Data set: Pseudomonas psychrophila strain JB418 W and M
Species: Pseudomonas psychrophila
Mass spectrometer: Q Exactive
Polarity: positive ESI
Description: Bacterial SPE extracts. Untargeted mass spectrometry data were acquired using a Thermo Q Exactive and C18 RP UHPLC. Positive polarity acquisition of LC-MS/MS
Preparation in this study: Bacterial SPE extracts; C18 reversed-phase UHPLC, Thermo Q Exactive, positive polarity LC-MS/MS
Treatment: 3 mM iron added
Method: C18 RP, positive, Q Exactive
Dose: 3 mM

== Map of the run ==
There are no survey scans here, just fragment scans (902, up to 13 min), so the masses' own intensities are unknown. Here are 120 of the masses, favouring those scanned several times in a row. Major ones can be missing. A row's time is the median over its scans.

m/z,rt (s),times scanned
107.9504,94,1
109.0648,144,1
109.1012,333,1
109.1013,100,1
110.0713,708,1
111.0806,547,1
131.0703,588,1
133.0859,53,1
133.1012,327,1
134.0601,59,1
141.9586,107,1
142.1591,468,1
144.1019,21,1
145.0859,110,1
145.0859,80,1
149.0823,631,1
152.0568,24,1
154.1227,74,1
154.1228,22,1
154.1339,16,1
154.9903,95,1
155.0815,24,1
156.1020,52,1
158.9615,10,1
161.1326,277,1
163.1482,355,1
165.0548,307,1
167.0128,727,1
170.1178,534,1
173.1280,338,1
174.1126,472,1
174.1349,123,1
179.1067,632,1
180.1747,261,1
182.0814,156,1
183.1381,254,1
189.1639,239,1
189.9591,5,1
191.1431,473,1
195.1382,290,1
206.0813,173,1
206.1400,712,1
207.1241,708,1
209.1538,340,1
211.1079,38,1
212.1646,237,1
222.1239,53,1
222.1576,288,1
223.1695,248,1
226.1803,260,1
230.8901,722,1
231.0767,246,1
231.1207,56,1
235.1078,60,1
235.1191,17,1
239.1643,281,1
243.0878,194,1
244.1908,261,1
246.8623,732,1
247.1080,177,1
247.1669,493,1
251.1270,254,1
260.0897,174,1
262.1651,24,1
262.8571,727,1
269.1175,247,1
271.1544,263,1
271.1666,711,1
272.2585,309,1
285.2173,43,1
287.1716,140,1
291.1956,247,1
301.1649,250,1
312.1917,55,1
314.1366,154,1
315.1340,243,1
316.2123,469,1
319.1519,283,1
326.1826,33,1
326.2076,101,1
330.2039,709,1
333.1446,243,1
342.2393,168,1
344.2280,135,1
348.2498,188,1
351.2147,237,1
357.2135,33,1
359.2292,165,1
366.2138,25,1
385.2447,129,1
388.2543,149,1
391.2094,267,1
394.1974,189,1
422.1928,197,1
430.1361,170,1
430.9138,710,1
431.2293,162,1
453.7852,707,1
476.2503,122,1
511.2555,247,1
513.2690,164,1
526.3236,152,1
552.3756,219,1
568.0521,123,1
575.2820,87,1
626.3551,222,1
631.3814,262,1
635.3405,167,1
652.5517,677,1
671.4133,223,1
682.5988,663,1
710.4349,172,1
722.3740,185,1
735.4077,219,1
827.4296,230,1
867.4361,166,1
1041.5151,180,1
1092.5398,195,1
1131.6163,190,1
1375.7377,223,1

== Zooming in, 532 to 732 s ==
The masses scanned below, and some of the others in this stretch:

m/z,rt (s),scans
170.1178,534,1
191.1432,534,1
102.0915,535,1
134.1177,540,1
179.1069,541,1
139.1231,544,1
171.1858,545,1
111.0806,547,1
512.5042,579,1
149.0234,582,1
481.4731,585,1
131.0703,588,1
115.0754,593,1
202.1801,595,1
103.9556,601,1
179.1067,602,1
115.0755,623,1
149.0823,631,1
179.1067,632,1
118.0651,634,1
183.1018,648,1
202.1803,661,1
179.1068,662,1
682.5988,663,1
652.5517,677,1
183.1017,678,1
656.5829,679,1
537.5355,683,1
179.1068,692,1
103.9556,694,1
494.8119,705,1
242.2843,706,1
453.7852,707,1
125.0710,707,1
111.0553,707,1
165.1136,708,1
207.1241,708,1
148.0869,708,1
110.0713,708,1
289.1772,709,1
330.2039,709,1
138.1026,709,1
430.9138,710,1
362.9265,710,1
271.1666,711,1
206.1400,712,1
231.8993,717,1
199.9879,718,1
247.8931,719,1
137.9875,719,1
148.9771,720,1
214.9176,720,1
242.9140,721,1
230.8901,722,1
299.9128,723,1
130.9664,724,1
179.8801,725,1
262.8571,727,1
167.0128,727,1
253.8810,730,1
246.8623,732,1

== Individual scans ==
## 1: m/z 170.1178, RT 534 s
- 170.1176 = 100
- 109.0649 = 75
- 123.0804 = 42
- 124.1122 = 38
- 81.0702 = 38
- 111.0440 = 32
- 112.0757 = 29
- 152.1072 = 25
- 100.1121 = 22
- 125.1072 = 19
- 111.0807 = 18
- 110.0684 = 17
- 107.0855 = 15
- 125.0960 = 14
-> Ion formula C9H16NO2+; adduct and structure open.
Fragment ions:
- 81.0702 C6H9+ (C3H7NO2 lost)
- 100.1121 C6H14N+ (C3H2O2 lost)
- 107.0855 C8H11+ (CH5NO2 lost)
- 109.0649 C7H9O+ (C2H7NO lost)
- 111.0440 C6H7O2+ (C3H9N lost)
- 111.0807 C7H11O+ (C2H5NO lost)
- 112.0757 C6H10NO+ (C3H6O lost)
- 123.0804 C8H11O+ (CH5NO lost)
- 124.1122 C8H14N+ (CH2O2 lost)
- 125.0960 C8H13O+ (CH3NO lost)
- 152.1072 C9H14NO+ (H2O lost)
- 170.1176 C9H16NO2+ (precursor)

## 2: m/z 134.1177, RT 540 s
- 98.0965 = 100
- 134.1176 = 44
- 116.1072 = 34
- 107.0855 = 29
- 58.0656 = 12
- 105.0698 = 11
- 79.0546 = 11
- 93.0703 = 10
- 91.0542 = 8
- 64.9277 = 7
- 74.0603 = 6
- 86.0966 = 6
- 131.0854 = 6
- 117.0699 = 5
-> Likely Diisopropanolamine, CC(O)CNCC(C)O (C6H15NO2, [M+H]+). Likely class: Organooxygen compounds.
Fragment ions:
- 58.0656 C3H8N+ (C3H8O2 lost)
- 74.0603 C3H8NO+ (C3H8O lost)
- 86.0966 C5H12N+ (CH4O2 lost)
- 98.0965 C6H12N+ (2 H2O lost)
- 116.1072 C6H14NO+ (H2O lost)
- 134.1176 C6H16NO2+ (precursor)
Possible structures for C6H15NO2 [M+H]+ (probability):
- Diisopropanolamine, CC(O)CNCC(C)O (80%)
- 2-(propylamino)propane-1,1-diol, CCCNC(C)C(O)O (4%)
- none of these (16%)

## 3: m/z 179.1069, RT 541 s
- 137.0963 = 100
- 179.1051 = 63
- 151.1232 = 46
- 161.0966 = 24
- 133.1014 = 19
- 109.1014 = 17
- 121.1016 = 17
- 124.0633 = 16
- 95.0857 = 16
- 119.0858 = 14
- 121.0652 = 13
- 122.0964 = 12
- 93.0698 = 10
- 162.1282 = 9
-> Losses from the precursor: H2O to 161.0966, C2H2O to 137.0963, CH2O2 to 133.1014, C2H4O2 to 119.0858. Low-mass fragments fit 137.0963 C9H13O+, 133.1014 C10H13+, 122.0964 C8H12N+, 121.1016 C9H13+, 121.0652 C8H9O+, 119.0858 C9H11+, 109.1014 C8H13+, 95.0857 C7H11+, 93.0698 C7H9+. No confident formula. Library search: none.

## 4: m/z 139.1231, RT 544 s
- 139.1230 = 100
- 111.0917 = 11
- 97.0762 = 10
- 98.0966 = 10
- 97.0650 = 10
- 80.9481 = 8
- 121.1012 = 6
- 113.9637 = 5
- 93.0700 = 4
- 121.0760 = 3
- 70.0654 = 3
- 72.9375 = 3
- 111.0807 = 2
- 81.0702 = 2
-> Ion formula C8H15N2+; adduct and structure open.
Fragment ions:
- 70.0654 C4H8N+ (C4H7N lost)
- 81.0702 C6H9+ (C2H6N2 lost)
- 93.0700 C7H9+ (CH6N2 lost)
- 97.0762 C5H9N2+ (C3H6 lost)
- 98.0966 C6H12N+ (C2H3N lost)
- 111.0917 C6H11N2+ (C2H4 lost)
- 139.1230 C8H15N2+ (precursor)

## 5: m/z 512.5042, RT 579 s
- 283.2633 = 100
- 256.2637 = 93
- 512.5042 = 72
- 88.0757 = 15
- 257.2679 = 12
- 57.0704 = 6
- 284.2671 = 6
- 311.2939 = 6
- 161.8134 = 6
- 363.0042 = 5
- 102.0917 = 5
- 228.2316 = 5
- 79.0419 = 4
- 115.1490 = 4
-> Ion formula C32H66NO3+; adduct and structure open.
Fragment ions:
- 57.0704 C4H9+
- 88.0757 C4H10NO+
- 102.0917 C5H12NO+
- 115.1490 C8H19+
- 228.2316 C14H30NO+
- 256.2637 C16H34NO+
- 283.2633 C18H35O2+
- 311.2939 C20H39O2+
- 512.5042 C32H66NO3+ (precursor)

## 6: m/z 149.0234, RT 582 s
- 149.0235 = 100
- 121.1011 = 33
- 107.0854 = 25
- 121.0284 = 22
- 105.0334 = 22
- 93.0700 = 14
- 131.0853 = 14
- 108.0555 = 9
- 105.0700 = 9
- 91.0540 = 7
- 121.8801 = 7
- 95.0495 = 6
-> Ion formula C8H5O3+; adduct and structure open.

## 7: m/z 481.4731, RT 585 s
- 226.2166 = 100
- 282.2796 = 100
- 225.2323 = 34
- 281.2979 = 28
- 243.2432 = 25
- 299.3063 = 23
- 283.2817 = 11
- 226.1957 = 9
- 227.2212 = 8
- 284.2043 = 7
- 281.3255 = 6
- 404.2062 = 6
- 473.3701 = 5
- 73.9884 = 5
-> Ion C30H61N2O2+, likely [M+H]+ of C30H60N2O2; structure open.
Fragment ions:
- 225.2323 C14H29N2+
- 226.2166 C14H28NO+
- 243.2432 C14H31N2O+
- 282.2796 C18H36NO+
- 299.3063 C18H39N2O+
Possible structures for C30H60N2O2 [M+H]+ (probability):
- CCCCCCCCCCCCCCCC(=O)NCCNC(=O)CCCCCCCCCCC (in silico) (18%)
- none of these (82%)

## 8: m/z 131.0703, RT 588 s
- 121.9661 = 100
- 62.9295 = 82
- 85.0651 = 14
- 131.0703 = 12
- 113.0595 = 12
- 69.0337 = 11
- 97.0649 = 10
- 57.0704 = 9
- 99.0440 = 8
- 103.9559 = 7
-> Ion C6H11O3+, likely [M+H]+ of C6H10O3; structure open. Much of the strong signal is not assigned to this ion.

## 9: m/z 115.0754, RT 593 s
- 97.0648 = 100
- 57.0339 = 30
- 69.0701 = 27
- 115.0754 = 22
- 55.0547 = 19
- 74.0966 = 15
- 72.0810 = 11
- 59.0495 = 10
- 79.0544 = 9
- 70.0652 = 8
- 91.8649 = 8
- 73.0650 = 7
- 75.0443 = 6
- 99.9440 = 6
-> Ion C6H11O2+, likely [M+H]+ of C6H10O2; structure open.
Fragment ions:
- 55.0547 C4H7+ (C2H4O2 lost)
- 57.0339 C3H5O+ (C3H6O lost)
- 59.0495 C3H7O+ (C3H4O lost)
- 69.0701 C5H9+ (CH2O2 lost)
- 73.0650 C4H9O+ (C2H2O lost)
- 75.0443 C3H7O2+ (C3H4 lost)
- 79.0544 C6H7+ (2 H2O lost)
- 97.0648 C6H9O+ (H2O lost)
- 115.0754 C6H11O2+ (precursor)
Possible structures for C6H10O2 [M+H]+ (probability):
- Hexane-2,5-dione, CC(=O)CCC(C)=O (19%)
- 4-hydroxyhex-4-en-2-one, CC=C(O)CC(C)=O (8%)
- 1-prop-1-en-2-yloxypropan-2-one, C=C(C)OCC(C)=O (4%)
- none of these (69%)

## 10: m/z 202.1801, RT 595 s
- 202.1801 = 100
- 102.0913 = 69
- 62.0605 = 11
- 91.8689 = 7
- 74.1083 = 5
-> [M+H]+ of C11H23NO2; best candidate, uncertain: 4-Hydroxy-1-(2-hydroxyethyl)-2,2,6,6-tetramethylpiperidine, CC1(C)CC(O)CC(C)(C)N1CCO.
Fragment ions:
- 62.0605 C2H8NO+
- 102.0913 C5H12NO+
- 202.1801 C11H24NO2+ (precursor)
Possible structures for C11H23NO2 [M+H]+ (probability):
- 4-Hydroxy-1-(2-hydroxyethyl)-2,2,6,6-tetramethylpiperidine, CC1(C)CC(O)CC(C)(C)N1CCO (62%)
- none of these (38%)

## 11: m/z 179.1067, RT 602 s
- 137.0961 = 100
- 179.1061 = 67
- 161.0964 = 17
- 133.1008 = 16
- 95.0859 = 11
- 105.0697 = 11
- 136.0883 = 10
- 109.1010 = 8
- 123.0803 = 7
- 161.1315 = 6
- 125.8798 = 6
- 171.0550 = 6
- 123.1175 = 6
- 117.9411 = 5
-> Ion formula C11H15O2+; adduct and structure open.
Fragment ions:
- 95.0859 C7H11+ (C4H4O2 lost)
- 105.0697 C8H9+ (C3H6O2 lost)
- 109.1010 C8H13+ (C3H2O2 lost)
- 123.0803 C8H11O+ (C3H4O lost)
- 123.1175 C9H15+ (C2O2 lost)
- 133.1008 C10H13+ (CH2O2 lost)
- 137.0961 C9H13O+ (C2H2O lost)
- 161.0964 C11H13O+ (H2O lost)
- 179.1061 C11H15O2+ (precursor)

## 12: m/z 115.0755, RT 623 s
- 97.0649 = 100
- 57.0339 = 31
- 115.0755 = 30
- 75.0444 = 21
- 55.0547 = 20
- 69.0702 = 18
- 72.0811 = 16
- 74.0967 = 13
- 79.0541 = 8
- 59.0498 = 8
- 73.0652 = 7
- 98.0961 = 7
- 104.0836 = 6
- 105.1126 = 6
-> Ion C6H11O2+, likely [M+H]+ of C6H10O2; structure open.
Fragment ions:
- 55.0547 C4H7+ (C2H4O2 lost)
- 57.0339 C3H5O+ (C3H6O lost)
- 59.0498 C3H7O+ (C3H4O lost)
- 69.0702 C5H9+ (CH2O2 lost)
- 73.0652 C4H9O+ (C2H2O lost)
- 75.0444 C3H7O2+ (C3H4 lost)
- 79.0541 C6H7+ (2 H2O lost)
- 97.0649 C6H9O+ (H2O lost)
- 115.0755 C6H11O2+ (precursor)
Possible structures for C6H10O2 [M+H]+ (probability):
- Hexane-2,5-dione, CC(=O)CCC(C)=O (19%)
- 4-hydroxyhex-4-en-2-one, CC=C(O)CC(C)=O (8%)
- 1-prop-1-en-2-yloxypropan-2-one, C=C(C)OCC(C)=O (4%)
- none of these (69%)

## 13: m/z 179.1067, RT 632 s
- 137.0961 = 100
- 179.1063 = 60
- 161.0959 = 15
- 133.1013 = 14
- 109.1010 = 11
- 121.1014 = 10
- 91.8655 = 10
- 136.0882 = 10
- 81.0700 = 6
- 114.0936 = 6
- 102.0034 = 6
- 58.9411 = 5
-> Ion formula C11H15O2+; adduct and structure open.
Fragment ions:
- 81.0700 C6H9+ (C5H6O2 lost)
- 109.1010 C8H13+ (C3H2O2 lost)
- 121.1014 C9H13+ (C2H2O2 lost)
- 133.1013 C10H13+ (CH2O2 lost)
- 137.0961 C9H13O+ (C2H2O lost)
- 161.0959 C11H13O+ (H2O lost)
- 179.1063 C11H15O2+ (precursor)

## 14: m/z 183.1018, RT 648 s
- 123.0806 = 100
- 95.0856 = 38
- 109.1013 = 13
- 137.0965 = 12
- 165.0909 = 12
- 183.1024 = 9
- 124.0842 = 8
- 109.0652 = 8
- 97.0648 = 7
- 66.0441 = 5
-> Ion C10H15O3+, likely [M+H]+ of C10H14O3; structure open.
Fragment ions:
- 95.0856 C7H11+ (C3H4O3 lost)
- 97.0648 C6H9O+ (C4H6O2 lost)
- 109.0652 C7H9O+ (C3H6O2 lost)
- 109.1013 C8H13+ (C2H2O3 lost)
- 123.0806 C8H11O+ (C2H4O2 lost)
- 137.0965 C9H13O+ (CH2O2 lost)
- 165.0909 C10H13O2+ (H2O lost)
- 183.1024 C10H15O3+ (precursor)

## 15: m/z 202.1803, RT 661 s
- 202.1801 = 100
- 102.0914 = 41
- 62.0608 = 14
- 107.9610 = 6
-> Ion C11H24NO2+, likely [M+H]+ of C11H23NO2; structure open.
Fragment ions:
- 62.0608 C2H8NO+
- 102.0914 C5H12NO+
- 202.1801 C11H24NO2+ (precursor)
Possible structures for C11H23NO2 [M+H]+ (probability):
- 4-Hydroxy-1-(2-hydroxyethyl)-2,2,6,6-tetramethylpiperidine, CC1(C)CC(O)CC(C)(C)N1CCO (42%)
- none of these (58%)

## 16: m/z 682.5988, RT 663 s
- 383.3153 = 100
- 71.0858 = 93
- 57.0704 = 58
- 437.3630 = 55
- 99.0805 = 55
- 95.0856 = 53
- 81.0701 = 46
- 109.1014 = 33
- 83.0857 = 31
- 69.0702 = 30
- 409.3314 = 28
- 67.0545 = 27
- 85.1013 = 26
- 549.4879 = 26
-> [M+NH4]+ of TG 38:1, C41H76O6 (rule-based lipid annotation).
Fragment ions:
- 57.0704 C4H9+
- 67.0545 C5H7+
- 69.0702 C5H9+
- 71.0858 C5H11+
- 81.0701 C6H9+
- 83.0857 C6H11+
- 85.1013 C6H13+
- 95.0856 C7H11+
- 99.0805 C6H11O+
- 109.1014 C8H13+
- 383.3153 C23H43O4+
- 409.3314 C25H45O4+
- 437.3630 C27H49O4+
- 549.4879 C35H65O4+

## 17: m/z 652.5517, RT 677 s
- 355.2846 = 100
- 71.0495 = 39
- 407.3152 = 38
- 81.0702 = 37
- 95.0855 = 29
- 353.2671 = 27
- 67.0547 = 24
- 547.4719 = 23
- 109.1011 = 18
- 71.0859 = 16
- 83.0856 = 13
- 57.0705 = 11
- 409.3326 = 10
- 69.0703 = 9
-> Ion formula probably C39H74NO6+.
Fragment ions:
- 57.0705 C4H9+
- 67.0547 C5H7+
- 69.0703 C5H9+
- 71.0495 C4H7O+
- 71.0859 C5H11+
- 81.0702 C6H9+
- 83.0856 C6H11+
- 95.0855 C7H11+
- 109.1011 C8H13+
- 355.2846 C21H39O4+
- 407.3152 C25H43O4+
- 409.3326 C25H45O4+
- 547.4719 C35H63O4+

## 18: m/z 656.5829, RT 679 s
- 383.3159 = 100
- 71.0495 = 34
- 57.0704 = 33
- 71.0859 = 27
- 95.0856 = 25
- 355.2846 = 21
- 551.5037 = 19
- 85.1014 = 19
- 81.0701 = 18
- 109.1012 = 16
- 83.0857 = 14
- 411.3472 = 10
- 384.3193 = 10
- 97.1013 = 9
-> Ion C39H78NO6+, likely [M+NH4]+ of C39H74O6; structure open.
Fragment ions:
- 57.0704 C4H9+
- 71.0495 C4H7O+
- 71.0859 C5H11+
- 81.0701 C6H9+
- 83.0857 C6H11+
- 85.1014 C6H13+
- 95.0856 C7H11+
- 97.1013 C7H13+
- 109.1012 C8H13+
- 355.2846 C21H39O4+
- 383.3159 C23H43O4+
- 411.3472 C25H47O4+
- 551.5037 C35H67O4+

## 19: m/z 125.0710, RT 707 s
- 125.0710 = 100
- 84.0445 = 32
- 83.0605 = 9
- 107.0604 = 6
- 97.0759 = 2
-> Ion formula C6H9N2O+; adduct and structure open.
Fragment ions:
- 83.0605 C4H7N2+ (C2H2O lost)
- 84.0445 C4H6NO+ (C2H3N lost)
- 97.0759 C5H9N2+ (CO lost)
- 107.0604 C6H7N2+ (H2O lost)
- 125.0710 C6H9N2O+ (precursor)

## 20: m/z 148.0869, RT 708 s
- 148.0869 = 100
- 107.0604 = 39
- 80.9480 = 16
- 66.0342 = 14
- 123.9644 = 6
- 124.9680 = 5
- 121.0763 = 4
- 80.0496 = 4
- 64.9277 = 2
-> Ion formula C8H10N3+; adduct and structure open.
Fragment ions:
- 66.0342 C4H4N+ (C4H6N2 lost)
- 80.0496 C5H6N+ (C3H4N2 lost)
- 107.0604 C6H7N2+ (C2H3N lost)
- 121.0763 C7H9N2+ (HCN lost)
- 148.0869 C8H10N3+ (precursor)

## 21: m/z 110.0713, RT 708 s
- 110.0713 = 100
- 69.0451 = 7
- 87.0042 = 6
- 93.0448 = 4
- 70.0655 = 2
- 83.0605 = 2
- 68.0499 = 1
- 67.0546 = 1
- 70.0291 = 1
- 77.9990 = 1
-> Ion formula C5H8N3+; adduct and structure open.
Fragment ions:
- 68.0499 C4H6N+ (CH2N2 lost)
- 69.0451 C3H5N2+ (C2H3N lost)
- 70.0655 C4H8N+ (CN2 lost)
- 83.0605 C4H7N2+ (HCN lost)
- 93.0448 C5H5N2+ (NH3 lost)
- 110.0713 C5H8N3+ (precursor)

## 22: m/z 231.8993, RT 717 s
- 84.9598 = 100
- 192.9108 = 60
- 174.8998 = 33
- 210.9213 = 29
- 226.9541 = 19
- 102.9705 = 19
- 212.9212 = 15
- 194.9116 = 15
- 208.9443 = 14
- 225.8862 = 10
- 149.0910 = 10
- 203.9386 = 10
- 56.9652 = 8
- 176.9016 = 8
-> Likely inorganic or metal-containing ion.

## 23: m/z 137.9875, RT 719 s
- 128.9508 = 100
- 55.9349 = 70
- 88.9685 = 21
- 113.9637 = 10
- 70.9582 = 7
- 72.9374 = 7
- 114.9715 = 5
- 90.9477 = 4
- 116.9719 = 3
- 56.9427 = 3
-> Likely inorganic or metal-containing ion.

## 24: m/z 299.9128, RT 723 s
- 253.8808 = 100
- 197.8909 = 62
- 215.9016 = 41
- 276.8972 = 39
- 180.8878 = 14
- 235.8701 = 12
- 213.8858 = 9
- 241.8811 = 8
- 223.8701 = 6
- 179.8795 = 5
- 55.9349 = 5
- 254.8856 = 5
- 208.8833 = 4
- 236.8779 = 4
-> Likely inorganic or metal-containing ion.

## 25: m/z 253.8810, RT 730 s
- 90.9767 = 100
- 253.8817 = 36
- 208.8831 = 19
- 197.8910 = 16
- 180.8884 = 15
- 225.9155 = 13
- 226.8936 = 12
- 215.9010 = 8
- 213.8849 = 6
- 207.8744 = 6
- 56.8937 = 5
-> Likely inorganic or metal-containing ion.

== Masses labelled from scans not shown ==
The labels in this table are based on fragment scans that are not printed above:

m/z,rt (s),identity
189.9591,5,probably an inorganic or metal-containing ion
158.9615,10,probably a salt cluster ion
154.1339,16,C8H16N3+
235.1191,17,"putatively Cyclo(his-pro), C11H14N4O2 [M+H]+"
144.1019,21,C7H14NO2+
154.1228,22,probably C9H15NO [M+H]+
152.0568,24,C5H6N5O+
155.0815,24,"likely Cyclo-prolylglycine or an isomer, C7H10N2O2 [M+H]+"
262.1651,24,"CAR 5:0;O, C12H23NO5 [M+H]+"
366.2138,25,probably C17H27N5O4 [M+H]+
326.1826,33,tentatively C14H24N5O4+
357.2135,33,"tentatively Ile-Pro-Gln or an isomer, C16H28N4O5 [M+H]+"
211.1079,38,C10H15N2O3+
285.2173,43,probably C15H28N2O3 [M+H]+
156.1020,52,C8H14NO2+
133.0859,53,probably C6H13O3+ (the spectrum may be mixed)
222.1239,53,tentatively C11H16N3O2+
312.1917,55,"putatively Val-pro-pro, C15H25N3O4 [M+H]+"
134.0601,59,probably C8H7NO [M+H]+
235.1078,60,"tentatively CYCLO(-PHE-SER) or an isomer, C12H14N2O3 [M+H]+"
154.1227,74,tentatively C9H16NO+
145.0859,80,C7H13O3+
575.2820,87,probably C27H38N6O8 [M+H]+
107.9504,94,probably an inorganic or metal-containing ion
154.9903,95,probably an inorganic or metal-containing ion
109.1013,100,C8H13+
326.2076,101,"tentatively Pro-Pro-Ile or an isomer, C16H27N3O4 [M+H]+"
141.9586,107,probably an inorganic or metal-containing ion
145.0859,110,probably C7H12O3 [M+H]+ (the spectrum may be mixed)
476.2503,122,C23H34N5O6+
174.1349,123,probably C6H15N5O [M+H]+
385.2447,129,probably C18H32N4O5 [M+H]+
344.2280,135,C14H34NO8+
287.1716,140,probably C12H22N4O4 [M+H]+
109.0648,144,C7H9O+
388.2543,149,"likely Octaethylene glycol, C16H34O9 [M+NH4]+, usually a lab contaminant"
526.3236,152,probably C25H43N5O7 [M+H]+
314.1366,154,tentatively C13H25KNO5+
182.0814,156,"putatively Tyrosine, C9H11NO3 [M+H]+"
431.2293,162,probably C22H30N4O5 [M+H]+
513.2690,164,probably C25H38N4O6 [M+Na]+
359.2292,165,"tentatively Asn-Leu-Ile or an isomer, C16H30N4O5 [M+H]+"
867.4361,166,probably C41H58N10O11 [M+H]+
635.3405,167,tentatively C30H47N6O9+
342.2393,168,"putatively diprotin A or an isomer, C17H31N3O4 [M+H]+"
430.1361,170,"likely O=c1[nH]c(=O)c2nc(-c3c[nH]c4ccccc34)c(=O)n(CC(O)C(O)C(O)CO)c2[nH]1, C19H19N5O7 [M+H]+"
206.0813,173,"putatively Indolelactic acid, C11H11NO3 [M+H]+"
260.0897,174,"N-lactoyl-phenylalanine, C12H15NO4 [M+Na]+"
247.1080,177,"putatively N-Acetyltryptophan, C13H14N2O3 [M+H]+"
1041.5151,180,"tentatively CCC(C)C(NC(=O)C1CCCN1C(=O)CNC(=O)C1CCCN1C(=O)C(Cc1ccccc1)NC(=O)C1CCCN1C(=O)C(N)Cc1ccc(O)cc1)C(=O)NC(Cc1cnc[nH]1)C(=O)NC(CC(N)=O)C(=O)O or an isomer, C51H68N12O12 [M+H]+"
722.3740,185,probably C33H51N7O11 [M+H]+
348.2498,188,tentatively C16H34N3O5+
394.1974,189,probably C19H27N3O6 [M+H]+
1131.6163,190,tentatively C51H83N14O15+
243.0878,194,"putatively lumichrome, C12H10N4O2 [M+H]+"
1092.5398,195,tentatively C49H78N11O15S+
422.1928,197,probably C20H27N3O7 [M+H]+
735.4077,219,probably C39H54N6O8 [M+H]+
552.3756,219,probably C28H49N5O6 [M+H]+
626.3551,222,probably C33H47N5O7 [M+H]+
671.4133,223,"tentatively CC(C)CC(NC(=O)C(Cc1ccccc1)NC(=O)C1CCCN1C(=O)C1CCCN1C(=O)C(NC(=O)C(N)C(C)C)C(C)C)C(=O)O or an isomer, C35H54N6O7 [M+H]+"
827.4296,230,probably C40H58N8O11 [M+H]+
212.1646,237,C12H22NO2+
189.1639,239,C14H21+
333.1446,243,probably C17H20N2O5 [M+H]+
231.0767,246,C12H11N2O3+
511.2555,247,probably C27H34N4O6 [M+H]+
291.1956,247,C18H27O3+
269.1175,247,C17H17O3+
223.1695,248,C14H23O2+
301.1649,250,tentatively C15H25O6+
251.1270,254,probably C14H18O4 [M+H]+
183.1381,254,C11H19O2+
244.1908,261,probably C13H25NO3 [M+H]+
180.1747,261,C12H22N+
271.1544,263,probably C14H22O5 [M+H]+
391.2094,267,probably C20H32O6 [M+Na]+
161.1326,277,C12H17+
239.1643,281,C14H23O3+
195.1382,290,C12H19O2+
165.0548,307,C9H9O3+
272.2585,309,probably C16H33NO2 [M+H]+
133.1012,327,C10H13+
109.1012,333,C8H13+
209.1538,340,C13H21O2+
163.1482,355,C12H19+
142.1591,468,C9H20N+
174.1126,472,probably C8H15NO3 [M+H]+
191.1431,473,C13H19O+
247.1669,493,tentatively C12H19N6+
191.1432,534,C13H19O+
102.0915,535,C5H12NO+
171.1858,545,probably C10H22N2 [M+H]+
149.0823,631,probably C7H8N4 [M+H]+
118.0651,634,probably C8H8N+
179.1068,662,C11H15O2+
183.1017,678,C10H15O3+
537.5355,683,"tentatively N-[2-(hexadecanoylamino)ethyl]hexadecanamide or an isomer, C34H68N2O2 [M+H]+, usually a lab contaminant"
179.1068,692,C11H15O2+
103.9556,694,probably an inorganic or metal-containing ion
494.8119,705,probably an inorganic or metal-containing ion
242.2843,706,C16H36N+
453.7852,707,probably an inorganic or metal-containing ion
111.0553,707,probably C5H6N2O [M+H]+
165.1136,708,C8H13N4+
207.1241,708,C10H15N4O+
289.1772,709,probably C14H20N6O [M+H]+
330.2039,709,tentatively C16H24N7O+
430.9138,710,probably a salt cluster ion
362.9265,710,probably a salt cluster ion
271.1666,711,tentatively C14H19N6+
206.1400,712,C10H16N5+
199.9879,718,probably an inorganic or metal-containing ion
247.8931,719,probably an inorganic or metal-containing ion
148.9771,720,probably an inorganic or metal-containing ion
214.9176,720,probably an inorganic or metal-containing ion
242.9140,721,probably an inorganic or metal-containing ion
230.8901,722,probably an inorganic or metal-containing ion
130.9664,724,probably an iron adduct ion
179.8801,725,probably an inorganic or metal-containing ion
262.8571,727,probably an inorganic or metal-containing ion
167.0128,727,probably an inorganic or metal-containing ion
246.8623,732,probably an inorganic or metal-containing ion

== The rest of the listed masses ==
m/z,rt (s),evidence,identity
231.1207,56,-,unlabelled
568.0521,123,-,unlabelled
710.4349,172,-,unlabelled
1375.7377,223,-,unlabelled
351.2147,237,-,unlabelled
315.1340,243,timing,probably [M+H-H2O]+ of the molecule that gives 333.1446 (C17H20N2O5)
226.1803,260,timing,probably [M+H-H2O]+ of the molecule that gives 244.1908 (C13H25NO3)
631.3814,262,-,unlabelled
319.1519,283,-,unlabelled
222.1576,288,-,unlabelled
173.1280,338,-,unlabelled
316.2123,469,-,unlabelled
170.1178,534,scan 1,C9H16NO2+
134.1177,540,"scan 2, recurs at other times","likely Diisopropanolamine, C6H15NO2 [M+H]+, usually a lab contaminant (perhaps background, or a peak's tail)"
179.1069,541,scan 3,unlabelled
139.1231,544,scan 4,C8H15N2+
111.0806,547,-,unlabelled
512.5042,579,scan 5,C32H66NO3+
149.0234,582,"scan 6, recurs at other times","probably C8H5O3+ (perhaps background, or a peak's tail)"
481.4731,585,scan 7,probably C30H60N2O2 [M+H]+
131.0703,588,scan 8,probably C6H10O3 [M+H]+ (the spectrum may be mixed)
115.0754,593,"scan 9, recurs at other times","probably C6H10O2 [M+H]+ (perhaps background, or a peak's tail)"
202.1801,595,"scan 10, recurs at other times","tentatively 4-Hydroxy-1-(2-hydroxyethyl)-2,2,6,6-tetramethylpiperidine, C11H23NO2 [M+H]+, usually a lab contaminant (perhaps background, or a peak's tail)"
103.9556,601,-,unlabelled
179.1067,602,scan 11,C11H15O2+
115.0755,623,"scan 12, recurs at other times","probably C6H10O2 [M+H]+ (perhaps background, or a peak's tail)"
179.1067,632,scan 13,C11H15O2+
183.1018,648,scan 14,probably C10H14O3 [M+H]+
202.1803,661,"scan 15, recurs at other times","probably C11H23NO2 [M+H]+ (perhaps background, or a peak's tail)"
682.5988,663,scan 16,"TG 38:1, C41H76O6 [M+NH4]+"
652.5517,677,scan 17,tentatively C39H74NO6+
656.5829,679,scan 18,probably C39H74O6 [M+NH4]+
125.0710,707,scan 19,C6H9N2O+
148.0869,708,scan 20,C8H10N3+
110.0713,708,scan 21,C5H8N3+
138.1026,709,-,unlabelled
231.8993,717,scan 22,probably an inorganic or metal-containing ion
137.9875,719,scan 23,probably an inorganic or metal-containing ion
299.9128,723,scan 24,probably an inorganic or metal-containing ion
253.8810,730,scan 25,probably an inorganic or metal-containing ion

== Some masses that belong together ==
- At 243 s, 2 masses probably come from one molecule, C17H20N2O5: 333.1446 [M+H]+ and 315.1340 [M+H-H2O]+.
- At 261 s, 2 masses probably come from one molecule, C13H25NO3: 244.1908 [M+H]+ and 226.1803 [M+H-H2O]+.